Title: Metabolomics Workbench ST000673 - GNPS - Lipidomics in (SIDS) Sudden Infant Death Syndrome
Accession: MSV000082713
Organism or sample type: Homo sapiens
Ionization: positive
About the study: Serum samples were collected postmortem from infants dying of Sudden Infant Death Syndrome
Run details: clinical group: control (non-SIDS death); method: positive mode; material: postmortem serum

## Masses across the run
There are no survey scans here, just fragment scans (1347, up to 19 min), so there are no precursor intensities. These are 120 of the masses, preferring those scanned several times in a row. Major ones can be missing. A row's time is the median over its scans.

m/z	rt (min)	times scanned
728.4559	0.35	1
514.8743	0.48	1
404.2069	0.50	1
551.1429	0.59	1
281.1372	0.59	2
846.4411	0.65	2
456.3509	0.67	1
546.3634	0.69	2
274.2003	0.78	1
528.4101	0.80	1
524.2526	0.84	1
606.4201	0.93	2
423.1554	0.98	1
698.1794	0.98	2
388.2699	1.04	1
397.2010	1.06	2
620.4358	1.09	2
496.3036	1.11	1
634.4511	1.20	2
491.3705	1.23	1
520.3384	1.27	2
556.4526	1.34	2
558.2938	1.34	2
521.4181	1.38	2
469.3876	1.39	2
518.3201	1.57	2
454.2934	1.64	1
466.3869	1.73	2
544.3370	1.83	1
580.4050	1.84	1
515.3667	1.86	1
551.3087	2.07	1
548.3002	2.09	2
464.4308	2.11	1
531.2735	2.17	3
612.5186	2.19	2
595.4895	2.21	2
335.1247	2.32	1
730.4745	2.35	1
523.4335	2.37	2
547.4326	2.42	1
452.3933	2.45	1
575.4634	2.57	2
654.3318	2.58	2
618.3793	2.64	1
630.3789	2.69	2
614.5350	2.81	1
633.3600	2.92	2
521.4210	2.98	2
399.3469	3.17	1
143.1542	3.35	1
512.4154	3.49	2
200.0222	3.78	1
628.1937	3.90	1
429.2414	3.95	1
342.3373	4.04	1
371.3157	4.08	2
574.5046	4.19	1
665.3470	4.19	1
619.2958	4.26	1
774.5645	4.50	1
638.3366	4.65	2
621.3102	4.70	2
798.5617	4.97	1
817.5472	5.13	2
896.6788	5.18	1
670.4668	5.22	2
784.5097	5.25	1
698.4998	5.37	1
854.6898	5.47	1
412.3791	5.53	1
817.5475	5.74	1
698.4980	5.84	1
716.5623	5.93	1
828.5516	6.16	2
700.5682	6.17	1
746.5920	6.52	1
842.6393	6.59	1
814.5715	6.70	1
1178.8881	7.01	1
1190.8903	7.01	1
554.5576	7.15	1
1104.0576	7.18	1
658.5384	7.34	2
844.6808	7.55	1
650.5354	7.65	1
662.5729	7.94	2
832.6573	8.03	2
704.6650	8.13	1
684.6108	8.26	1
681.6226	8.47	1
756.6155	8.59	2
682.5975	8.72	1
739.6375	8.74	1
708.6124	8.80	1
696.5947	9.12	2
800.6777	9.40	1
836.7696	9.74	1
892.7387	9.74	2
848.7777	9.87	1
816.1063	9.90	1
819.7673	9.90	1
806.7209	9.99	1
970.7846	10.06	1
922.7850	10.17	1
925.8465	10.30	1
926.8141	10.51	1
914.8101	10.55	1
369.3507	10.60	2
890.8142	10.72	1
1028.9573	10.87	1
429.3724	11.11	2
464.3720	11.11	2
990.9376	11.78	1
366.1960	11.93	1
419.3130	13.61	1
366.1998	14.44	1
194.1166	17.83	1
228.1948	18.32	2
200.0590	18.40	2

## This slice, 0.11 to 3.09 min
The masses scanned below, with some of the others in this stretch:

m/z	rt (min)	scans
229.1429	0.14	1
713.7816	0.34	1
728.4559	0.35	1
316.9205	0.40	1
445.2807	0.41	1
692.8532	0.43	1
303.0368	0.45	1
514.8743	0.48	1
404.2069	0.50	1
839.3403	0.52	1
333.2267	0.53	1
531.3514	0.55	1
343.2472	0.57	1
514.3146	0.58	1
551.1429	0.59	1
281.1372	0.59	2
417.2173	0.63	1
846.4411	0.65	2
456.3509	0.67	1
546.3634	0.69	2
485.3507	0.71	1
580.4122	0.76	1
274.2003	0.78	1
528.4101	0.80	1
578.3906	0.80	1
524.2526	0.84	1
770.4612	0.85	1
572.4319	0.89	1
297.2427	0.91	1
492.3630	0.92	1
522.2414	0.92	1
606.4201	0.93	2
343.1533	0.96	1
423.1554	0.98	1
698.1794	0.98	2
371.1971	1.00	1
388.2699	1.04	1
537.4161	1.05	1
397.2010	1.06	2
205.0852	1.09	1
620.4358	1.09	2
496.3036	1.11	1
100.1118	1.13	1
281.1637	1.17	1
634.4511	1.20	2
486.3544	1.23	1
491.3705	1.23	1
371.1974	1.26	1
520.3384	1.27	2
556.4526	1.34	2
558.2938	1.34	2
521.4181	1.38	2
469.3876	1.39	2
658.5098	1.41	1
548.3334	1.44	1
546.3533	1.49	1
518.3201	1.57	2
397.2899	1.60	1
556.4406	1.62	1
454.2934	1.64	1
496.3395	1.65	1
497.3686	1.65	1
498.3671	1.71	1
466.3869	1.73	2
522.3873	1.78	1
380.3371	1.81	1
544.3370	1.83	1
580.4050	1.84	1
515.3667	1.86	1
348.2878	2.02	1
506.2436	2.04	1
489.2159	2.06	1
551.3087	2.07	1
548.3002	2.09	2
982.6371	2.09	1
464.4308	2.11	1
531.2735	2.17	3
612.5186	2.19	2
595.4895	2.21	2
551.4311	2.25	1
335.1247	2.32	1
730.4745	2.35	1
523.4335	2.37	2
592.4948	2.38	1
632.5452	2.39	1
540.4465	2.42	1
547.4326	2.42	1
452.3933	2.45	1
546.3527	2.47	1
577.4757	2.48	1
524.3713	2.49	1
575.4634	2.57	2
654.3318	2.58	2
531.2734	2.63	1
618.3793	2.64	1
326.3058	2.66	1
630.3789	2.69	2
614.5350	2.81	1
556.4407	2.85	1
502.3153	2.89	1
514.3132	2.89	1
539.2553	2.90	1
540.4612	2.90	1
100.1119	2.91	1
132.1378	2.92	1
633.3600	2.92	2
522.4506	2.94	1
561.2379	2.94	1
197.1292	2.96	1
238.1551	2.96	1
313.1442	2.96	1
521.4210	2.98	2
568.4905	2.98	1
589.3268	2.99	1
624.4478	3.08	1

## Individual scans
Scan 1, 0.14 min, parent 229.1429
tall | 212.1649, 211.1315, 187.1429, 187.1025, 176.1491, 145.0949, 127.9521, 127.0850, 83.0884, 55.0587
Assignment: Mass differences fit H2O to 211.1315. No formula scored well. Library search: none.

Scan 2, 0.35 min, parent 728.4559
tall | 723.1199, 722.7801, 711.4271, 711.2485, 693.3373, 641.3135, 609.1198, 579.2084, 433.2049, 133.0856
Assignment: Mass differences fit NH3 to 711.4271. No formula scored well. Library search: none.

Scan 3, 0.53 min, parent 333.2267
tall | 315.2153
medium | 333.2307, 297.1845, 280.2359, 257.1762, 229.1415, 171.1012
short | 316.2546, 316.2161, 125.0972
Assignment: Mass differences fit H2O to 315.2153. Tentative formulas, best first: C17H33O6+, score 0.93. The first would be C17H32O6 as [M+H]+. Assuming C17H33O6+: assigned ions: 315.2153 C17H31O5+, 257.1762 C14H25O4+, 171.1012 C9H15O3+. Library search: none.

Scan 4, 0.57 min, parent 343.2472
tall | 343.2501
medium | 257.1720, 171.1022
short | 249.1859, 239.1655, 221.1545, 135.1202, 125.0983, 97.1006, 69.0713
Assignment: Best ion formula, uncertain: C19H35O5+. This ion alone may not settle the call.

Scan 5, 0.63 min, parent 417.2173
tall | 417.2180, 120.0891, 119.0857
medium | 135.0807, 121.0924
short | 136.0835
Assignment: Tentative formulas, best first: C26H29N2O3+, score 0.59. The first would be C26H28N2O3 as [M+H]+. Assuming C26H29N2O3+: assigned ions: 135.0807 C9H11O+, 119.0857 C9H11+. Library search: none.

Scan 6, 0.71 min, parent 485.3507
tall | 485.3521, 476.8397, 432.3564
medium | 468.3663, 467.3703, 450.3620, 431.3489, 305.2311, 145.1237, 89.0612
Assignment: No formula scored well. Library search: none.

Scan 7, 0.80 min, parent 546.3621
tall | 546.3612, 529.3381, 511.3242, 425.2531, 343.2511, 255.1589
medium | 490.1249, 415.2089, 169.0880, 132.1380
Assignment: Mass differences fit NH3 to 529.3381, H2O + NH3 to 511.3242. Low-mass fragments fit 132.1380 C7H18NO+. No formula scored well. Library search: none.

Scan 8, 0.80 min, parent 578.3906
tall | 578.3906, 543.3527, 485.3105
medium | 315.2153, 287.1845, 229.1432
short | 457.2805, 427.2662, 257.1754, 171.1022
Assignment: Mass differences fit H2O + NH3 to 543.3527. No formula scored well. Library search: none.

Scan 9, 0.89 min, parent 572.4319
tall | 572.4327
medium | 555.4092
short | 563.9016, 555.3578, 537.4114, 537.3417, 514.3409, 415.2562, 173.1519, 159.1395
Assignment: No formula scored well. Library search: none.

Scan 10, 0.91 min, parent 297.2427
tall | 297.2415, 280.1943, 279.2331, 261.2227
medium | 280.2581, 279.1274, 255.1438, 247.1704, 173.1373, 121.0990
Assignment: Ion formula C18H33O3+; adduct and structure open.

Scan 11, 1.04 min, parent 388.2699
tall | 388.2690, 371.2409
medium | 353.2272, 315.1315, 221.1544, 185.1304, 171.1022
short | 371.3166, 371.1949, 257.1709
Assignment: Tentative formulas, best first: C20H38NO6+, score 0.70. The first would be C20H34O6 as [M+NH4]+. Assuming C20H38NO6+: fragments: 371.2409 C20H35O6+, 171.1022 C9H15O3+. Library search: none.

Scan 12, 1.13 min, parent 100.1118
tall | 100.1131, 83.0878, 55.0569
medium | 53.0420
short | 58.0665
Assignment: Ion formula C6H14N+; adduct and structure open. A better scan would help confirm this.

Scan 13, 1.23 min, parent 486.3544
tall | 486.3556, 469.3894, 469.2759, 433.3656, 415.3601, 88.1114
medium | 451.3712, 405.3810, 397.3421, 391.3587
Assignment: Low-mass fragments fit 88.1114 C5H14N+. No formula scored well. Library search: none.

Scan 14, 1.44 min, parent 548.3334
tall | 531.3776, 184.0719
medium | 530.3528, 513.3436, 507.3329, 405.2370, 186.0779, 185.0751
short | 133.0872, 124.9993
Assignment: Best ion formula, uncertain: C27H51NO8P+. A better scan would help confirm this.

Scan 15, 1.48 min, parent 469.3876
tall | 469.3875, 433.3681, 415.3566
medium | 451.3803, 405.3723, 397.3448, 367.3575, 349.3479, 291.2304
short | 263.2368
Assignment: Ion C28H53O5+, likely [M+H]+ of C28H52O5; structure open.
Peak assignments: 263.2368 = C18H31O+; 349.3479 = C24H45O+ (loss of C4H8O4); 367.3575 = C24H47O2+ (loss of C4H6O3); 397.3448 = C28H45O+; 405.3723 = C27H49O2+ (loss of CH2O2 + H2O); 415.3566 = C28H47O2+ (loss of 3 H2O); 433.3681 = C28H49O3+ (loss of 2 H2O); 451.3803 = C28H51O4+ (loss of H2O); 469.3875 = C28H53O5+ (precursor)

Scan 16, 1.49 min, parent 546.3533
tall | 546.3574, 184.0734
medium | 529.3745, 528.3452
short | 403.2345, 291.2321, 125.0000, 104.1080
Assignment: [M+H]+ of LPC 20:3, C28H52NO7P (rule-based lipid annotation).
Peak assignments: 104.1080 = C5H14NO+; 184.0734 = C5H15NO4P+; 291.2321 = C19H31O2+; 528.3452 = C28H51NO6P+ (loss of H2O); 546.3574 = C28H53NO7P+ (precursor)

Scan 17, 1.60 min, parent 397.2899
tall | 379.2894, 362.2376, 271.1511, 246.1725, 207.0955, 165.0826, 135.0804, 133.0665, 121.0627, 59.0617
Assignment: No formula scored well. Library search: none.

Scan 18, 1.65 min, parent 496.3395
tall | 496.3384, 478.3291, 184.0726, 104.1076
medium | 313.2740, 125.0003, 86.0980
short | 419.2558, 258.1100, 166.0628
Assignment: lysophosphatidylcholine; LPC 16:0; C24H50NO7P; [M+H]+. The spectrum gives chain length, not branching or attachment site.
Peak assignments: 104.1076 = C5H14NO+; 125.0003 = C2H6O4P+; 166.0628 = C5H13NO3P+; 184.0726 = C5H15NO4P+; 258.1100 = C8H21NO6P+; 313.2740 = C19H37O3+ (loss of C5H14NO4P); 419.2558 = C21H40O6P+; 478.3291 = C24H49NO6P+ (loss of H2O); 496.3384 = C24H51NO7P+ (precursor)

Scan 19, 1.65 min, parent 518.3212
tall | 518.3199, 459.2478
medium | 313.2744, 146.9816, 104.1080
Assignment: Elutes with scan 18, and together they fit one molecule, C24H50NO7P, as [M+H]+ there and [M+Na]+ here. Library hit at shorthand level: LPC 16:0 | C24H50NO7P | [M+Na]+.
Peak assignments: 104.1080 = C5H14NO+; 146.9816 = C2H5NaO4P+; 313.2744 = C19H37O3+; 459.2478 = C21H41NaO7P+ (loss of C3H9N); 518.3199 = C24H50NNaO7P+ (precursor)

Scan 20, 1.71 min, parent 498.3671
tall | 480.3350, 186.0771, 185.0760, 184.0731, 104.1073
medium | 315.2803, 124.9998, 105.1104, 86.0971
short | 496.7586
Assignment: Low-mass fragments fit 104.1073 C5H14NO+, 86.0971 C5H12N+. Commonly read as 104.1073 (choline), though other structures fit. No formula scored well. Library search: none.

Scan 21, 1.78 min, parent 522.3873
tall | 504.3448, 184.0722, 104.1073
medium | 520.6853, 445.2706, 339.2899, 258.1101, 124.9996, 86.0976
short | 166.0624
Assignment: Ion formula C27H57NO6P+; adduct and structure open.

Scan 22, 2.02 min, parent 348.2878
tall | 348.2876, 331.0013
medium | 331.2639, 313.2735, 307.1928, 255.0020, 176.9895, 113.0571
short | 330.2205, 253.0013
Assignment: Best ion formula, uncertain: C22H38NO2+. A better scan would help confirm this.

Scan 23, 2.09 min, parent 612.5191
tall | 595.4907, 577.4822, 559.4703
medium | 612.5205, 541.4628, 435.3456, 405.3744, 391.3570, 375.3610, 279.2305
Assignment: Ion C36H70NO6+, likely [M+NH4]+ of C36H66O6; structure open.
Peak assignments: 279.2305 = C18H31O2+; 375.3610 = C26H47O+; 391.3570 = C26H47O2+; 405.3744 = C27H49O2+; 541.4628 = C36H61O3+; 559.4703 = C36H63O4+ (loss of 2 H2O + NH3); 577.4822 = C36H65O5+ (loss of H2O + NH3); 595.4907 = C36H67O6+ (loss of NH3); 612.5205 = C36H70NO6+ (precursor)

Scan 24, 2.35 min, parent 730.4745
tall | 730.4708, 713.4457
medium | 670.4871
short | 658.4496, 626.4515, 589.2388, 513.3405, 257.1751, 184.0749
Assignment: Best ion formula, uncertain: C39H64N5O8+.
Peak assignments: 184.0749 = C12H10NO+; 713.4457 = C39H61N4O8+ (loss of NH3); 730.4708 = C39H64N5O8+ (precursor)

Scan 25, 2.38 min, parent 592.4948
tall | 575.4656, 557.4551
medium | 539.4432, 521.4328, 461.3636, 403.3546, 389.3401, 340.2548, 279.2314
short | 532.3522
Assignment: Ion C36H66NO5+, likely [M+NH4]+ of C36H62O5; structure open.
Peak assignments: 279.2314 = C18H31O2+; 389.3401 = C26H45O2+; 461.3636 = C29H49O4+ (loss of C7H17NO); 521.4328 = C36H57O2+; 539.4432 = C36H59O3+ (loss of 2 H2O + NH3); 557.4551 = C36H61O4+ (loss of H2O + NH3); 575.4656 = C36H63O5+ (loss of NH3)

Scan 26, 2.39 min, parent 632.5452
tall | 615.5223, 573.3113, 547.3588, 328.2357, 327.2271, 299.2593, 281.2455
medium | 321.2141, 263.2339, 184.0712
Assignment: Mass differences fit NH3 to 615.5223. No formula scored well. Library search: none.

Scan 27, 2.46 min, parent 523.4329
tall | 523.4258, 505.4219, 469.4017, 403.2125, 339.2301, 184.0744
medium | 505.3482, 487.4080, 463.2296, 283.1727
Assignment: Mass differences fit H2O to 505.4219, 3 H2O to 469.4017. No formula scored well. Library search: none.

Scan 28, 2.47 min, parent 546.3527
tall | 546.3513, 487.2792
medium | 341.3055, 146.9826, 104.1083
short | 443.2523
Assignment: LPC 18:0, C26H54NO7P, [M+Na]+ (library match). Compound class: lysophosphatidylcholine.
Peak assignments: 146.9826 = C2H5NaO4P+; 341.3055 = C21H41O3+; 443.2523 = C21H41NaO6P+ (loss of C5H13NO); 487.2792 = C23H45NaO7P+ (loss of C3H9N); 546.3513 = C26H54NNaO7P+ (precursor)

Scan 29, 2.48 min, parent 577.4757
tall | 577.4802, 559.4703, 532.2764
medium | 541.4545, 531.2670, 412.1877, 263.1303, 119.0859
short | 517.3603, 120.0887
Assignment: Mass differences fit 2 H2O to 541.4545. Low-mass fragments fit 119.0859 C9H11+. No formula scored well. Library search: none.

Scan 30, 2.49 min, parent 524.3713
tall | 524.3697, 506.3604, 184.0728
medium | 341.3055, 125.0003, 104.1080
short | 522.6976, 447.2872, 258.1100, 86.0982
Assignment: Comes out with scan 28, and the two masses fit one molecule, C26H54NO7P, as [M+Na]+ there and [M+H]+ here. Lipid: LPC 18:0 (C26H54NO7P, [M+H]+).
Peak assignments: 104.1080 = C5H14NO+; 125.0003 = C2H6O4P+; 184.0728 = C5H15NO4P+; 258.1100 = C8H21NO6P+; 341.3055 = C21H41O3+ (loss of C5H14NO4P); 447.2872 = C23H44O6P+; 506.3604 = C26H53NO6P+ (loss of H2O); 524.3697 = C26H55NO7P+ (precursor)

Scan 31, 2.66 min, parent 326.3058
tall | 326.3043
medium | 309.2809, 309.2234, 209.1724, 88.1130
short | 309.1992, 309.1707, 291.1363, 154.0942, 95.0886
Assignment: Ion formula C20H40NO2+; adduct and structure open.

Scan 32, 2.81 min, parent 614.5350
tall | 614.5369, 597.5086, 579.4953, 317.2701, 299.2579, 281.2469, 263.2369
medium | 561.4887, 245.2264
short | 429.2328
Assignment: Ion C36H72NO6+, likely [M+NH4]+ of C36H68O6; structure open.
Peak assignments: 245.2264 = C18H29+; 263.2369 = C18H31O+; 281.2469 = C18H33O2+; 299.2579 = C18H35O3+; 317.2701 = C18H37O4+; 561.4887 = C36H65O4+ (loss of 2 H2O + NH3); 579.4953 = C36H67O5+ (loss of H2O + NH3); 597.5086 = C36H69O6+ (loss of NH3); 614.5369 = C36H72NO6+ (precursor)

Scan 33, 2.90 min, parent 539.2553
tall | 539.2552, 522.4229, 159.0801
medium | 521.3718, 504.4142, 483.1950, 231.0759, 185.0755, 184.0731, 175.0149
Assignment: Mass differences fit C4H8 to 483.1950. No formula scored well. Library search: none.

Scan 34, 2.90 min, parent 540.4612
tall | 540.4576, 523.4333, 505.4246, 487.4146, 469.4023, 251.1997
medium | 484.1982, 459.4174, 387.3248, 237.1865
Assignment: Formula only (level 4): C32H58O5, [M+NH4]+.
Peak assignments: 237.1865 = C15H25O2+; 251.1997 = C16H27O2+; 459.4174 = C31H55O2+; 469.4023 = C32H53O2+; 487.4146 = C32H55O3+ (loss of 2 H2O + NH3); 505.4246 = C32H57O4+ (loss of H2O + NH3); 523.4333 = C32H59O5+ (loss of NH3); 540.4576 = C32H62NO5+ (precursor)

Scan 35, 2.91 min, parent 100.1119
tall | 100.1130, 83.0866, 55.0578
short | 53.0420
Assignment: Ion formula C6H14N+; adduct and structure open. A better scan would help confirm this.

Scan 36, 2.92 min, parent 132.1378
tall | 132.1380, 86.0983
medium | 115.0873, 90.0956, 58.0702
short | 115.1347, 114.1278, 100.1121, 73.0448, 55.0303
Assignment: Low-mass fragments fit 114.1278 C7H16N+. No formula scored well. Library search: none.

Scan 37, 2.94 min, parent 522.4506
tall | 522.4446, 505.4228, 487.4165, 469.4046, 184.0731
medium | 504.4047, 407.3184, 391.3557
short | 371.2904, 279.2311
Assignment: Mass differences fit NH3 to 505.4228. Tentative formulas, best first: C32H60NO4+, score 0.90. The first would be C32H56O4 as [M+NH4]+. Assuming C32H60NO4+: peaks explained: 505.4228 C32H57O4+, 487.4165 C32H55O3+, 469.4046 C32H53O2+, 407.3184 C25H43O4+, 391.3557 C26H47O2+, 279.2311 C18H31O2+. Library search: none.

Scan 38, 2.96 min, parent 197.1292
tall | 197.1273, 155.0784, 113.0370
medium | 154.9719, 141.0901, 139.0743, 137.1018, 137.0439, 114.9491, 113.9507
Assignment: Best ion formula, uncertain: C10H17N2O2+. A better scan would help confirm this.

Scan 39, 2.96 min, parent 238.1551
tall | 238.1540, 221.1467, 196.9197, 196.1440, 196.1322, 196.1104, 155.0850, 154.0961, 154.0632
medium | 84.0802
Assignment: Best ion formula, uncertain: C12H20N3O2+. This ion alone may not settle the call.

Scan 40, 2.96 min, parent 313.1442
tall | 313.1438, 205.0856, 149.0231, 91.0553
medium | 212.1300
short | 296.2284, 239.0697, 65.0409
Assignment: [M+H]+ of C19H20O4; probably Benzyl butyl phthalate, CCCCOC(=O)c1ccccc1C(=O)OCc1ccccc1 or a near isomer. Class: Benzene and substituted derivatives.
Structure candidates for C19H20O4 [M+H]+, most likely first: Benzyl butyl phthalate, CCCCOC(=O)c1ccccc1C(=O)OCc1ccccc1: 45%; none of these: 55%
Peak assignments: 91.0553 = C7H7+; 149.0231 = C8H5O3+ (loss of C11H16O); 205.0856 = C12H13O3+ (loss of C7H8O); 239.0697 = C15H11O3+ (loss of C4H10O); 313.1438 = C19H21O4+ (precursor)

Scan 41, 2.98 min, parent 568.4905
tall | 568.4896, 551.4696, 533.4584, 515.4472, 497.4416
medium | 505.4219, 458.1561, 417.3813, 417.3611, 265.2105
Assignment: Best ion formula, uncertain: C34H66NO5+.
Peak assignments: 515.4472 = C34H59O3+ (loss of 2 H2O + NH3); 533.4584 = C34H61O4+ (loss of H2O + NH3); 551.4696 = C34H63O5+ (loss of NH3); 568.4896 = C34H66NO5+ (precursor)

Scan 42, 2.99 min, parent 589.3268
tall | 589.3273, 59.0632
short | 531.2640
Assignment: Best ion formula, uncertain: C35H45N2O6+. This ion alone may not settle the call.

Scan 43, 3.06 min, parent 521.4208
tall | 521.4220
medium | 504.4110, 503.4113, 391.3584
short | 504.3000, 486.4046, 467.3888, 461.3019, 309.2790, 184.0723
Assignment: Best ion formula, uncertain: C32H57O5+.
Peak assignments: 309.2790 = C20H37O2+; 391.3584 = C26H47O2+ (loss of C6H10O3); 467.3888 = C32H51O2+ (loss of 3 H2O); 486.4046 = C32H54O3+•; 503.4113 = C32H55O4+ (loss of H2O); 521.4220 = C32H57O5+ (precursor)

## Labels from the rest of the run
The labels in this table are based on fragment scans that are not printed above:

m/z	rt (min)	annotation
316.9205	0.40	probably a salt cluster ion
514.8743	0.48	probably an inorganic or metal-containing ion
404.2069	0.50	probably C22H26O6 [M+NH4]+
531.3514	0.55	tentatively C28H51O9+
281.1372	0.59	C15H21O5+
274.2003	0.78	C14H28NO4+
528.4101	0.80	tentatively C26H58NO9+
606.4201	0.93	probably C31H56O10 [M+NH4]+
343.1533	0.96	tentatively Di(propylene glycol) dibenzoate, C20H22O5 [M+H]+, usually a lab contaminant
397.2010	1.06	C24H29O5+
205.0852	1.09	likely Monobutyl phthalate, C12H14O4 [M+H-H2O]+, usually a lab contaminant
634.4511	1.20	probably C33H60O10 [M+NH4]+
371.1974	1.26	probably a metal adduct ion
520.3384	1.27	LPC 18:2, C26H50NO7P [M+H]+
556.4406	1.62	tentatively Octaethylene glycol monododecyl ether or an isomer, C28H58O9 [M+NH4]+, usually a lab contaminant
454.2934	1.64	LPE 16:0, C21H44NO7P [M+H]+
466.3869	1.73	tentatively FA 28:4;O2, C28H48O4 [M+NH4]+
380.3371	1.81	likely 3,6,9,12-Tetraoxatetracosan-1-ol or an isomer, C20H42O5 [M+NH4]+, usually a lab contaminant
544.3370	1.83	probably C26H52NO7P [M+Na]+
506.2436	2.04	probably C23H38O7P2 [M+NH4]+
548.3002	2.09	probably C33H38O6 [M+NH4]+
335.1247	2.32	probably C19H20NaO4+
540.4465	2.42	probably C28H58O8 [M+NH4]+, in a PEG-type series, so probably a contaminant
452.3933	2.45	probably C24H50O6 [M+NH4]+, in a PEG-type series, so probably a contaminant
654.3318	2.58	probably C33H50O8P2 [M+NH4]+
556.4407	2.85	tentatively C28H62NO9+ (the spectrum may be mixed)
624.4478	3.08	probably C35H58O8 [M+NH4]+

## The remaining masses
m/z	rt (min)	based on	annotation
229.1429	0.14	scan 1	no label
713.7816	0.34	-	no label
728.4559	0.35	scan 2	no label
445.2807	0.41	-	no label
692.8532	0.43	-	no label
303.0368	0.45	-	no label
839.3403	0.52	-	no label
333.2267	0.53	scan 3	no label
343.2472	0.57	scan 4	tentatively C19H35O5+
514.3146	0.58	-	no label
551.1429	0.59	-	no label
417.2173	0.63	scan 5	no label
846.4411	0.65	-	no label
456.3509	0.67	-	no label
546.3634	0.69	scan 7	no label
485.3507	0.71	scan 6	no label
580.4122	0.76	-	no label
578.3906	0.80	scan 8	no label
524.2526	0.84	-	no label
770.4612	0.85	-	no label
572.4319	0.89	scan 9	no label
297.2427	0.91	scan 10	probably C18H33O3+
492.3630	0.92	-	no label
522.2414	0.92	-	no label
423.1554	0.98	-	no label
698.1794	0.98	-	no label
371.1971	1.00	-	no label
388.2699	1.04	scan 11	no label
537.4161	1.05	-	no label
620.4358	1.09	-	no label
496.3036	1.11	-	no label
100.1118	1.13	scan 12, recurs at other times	probably C6H14N+ (perhaps background, or a peak's tail)
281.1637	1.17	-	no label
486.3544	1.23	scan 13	no label
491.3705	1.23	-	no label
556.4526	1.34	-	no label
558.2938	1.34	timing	probably [M+K]+ of the molecule that gives 520.3384 (LPC 18:2)
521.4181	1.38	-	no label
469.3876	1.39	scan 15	probably C28H52O5 [M+H]+
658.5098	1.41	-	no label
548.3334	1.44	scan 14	tentatively C27H51NO8P+
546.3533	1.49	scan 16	LPC 20:3, C28H52NO7P [M+H]+
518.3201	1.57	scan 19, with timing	probably [M+Na]+ of the molecule that gives 496.3395 (LPC 16:0)
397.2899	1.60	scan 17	no label
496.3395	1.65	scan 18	LPC 16:0, C24H50NO7P [M+H]+
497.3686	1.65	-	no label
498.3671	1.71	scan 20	no label
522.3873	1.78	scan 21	probably C27H57NO6P+
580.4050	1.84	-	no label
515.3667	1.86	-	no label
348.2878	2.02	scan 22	tentatively C22H38NO2+
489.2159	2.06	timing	probably [M+H]+ of the molecule that gives 506.2436 (C23H38O7P2)
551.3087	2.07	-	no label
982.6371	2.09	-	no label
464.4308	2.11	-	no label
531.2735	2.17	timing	probably [M+H]+ of the molecule that gives 548.3002 (C33H38O6)
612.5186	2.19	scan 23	probably C36H66O6 [M+NH4]+
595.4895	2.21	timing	probably [M+H]+ of the molecule that gives 612.5186 (C36H66O6)
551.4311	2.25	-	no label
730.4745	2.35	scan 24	tentatively C39H64N5O8+
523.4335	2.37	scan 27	no label
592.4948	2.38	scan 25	probably C36H62O5 [M+NH4]+
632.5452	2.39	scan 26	no label
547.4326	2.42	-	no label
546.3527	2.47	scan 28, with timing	probably [M+Na]+ of the molecule that gives 524.3713 (LPC 18:0)
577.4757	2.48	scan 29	no label
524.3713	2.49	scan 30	LPC 18:0, C26H54NO7P [M+H]+
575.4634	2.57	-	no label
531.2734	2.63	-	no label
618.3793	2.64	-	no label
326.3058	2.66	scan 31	probably C20H40NO2+
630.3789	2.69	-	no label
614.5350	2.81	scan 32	probably C36H68O6 [M+NH4]+
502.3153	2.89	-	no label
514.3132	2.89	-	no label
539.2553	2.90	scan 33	no label
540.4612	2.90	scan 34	probably C32H58O5 [M+NH4]+
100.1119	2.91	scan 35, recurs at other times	probably C6H14N+ (perhaps background, or a peak's tail)
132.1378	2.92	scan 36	no label
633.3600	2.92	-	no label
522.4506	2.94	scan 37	no label
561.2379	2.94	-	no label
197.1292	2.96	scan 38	tentatively C10H17N2O2+
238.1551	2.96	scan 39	tentatively C12H20N3O2+
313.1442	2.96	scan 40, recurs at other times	likely Benzyl butyl phthalate or an isomer, C19H20O4 [M+H]+, usually a lab contaminant (perhaps background, or a peak's tail)
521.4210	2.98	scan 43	tentatively C32H57O5+
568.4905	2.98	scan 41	tentatively C34H66NO5+
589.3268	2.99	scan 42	tentatively C35H45N2O6+

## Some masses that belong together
- At 1.27 min, 2 masses probably come from one molecule, LPC 18:2 (C26H50NO7P): 520.3384 [M+H]+ and 558.2938 [M+K]+.
- At 1.65 min, 2 masses probably come from one molecule, LPC 16:0 (C24H50NO7P): 496.3395 [M+H]+ and 518.3201 [M+Na]+.
- At 2.04 min, 2 masses probably come from one molecule, C23H38O7P2: 506.2436 [M+NH4]+ and 489.2159 [M+H]+.
- At 2.09 min, 2 masses probably come from one molecule, C33H38O6: 548.3002 [M+NH4]+ and 531.2735 [M+H]+.
- At 2.19 min, 2 masses probably come from one molecule, C36H66O6: 612.5186 [M+NH4]+ and 595.4895 [M+H]+.
- At 2.49 min, 2 masses probably come from one molecule, LPC 18:0 (C26H54NO7P): 524.3713 [M+H]+ and 546.3527 [M+Na]+.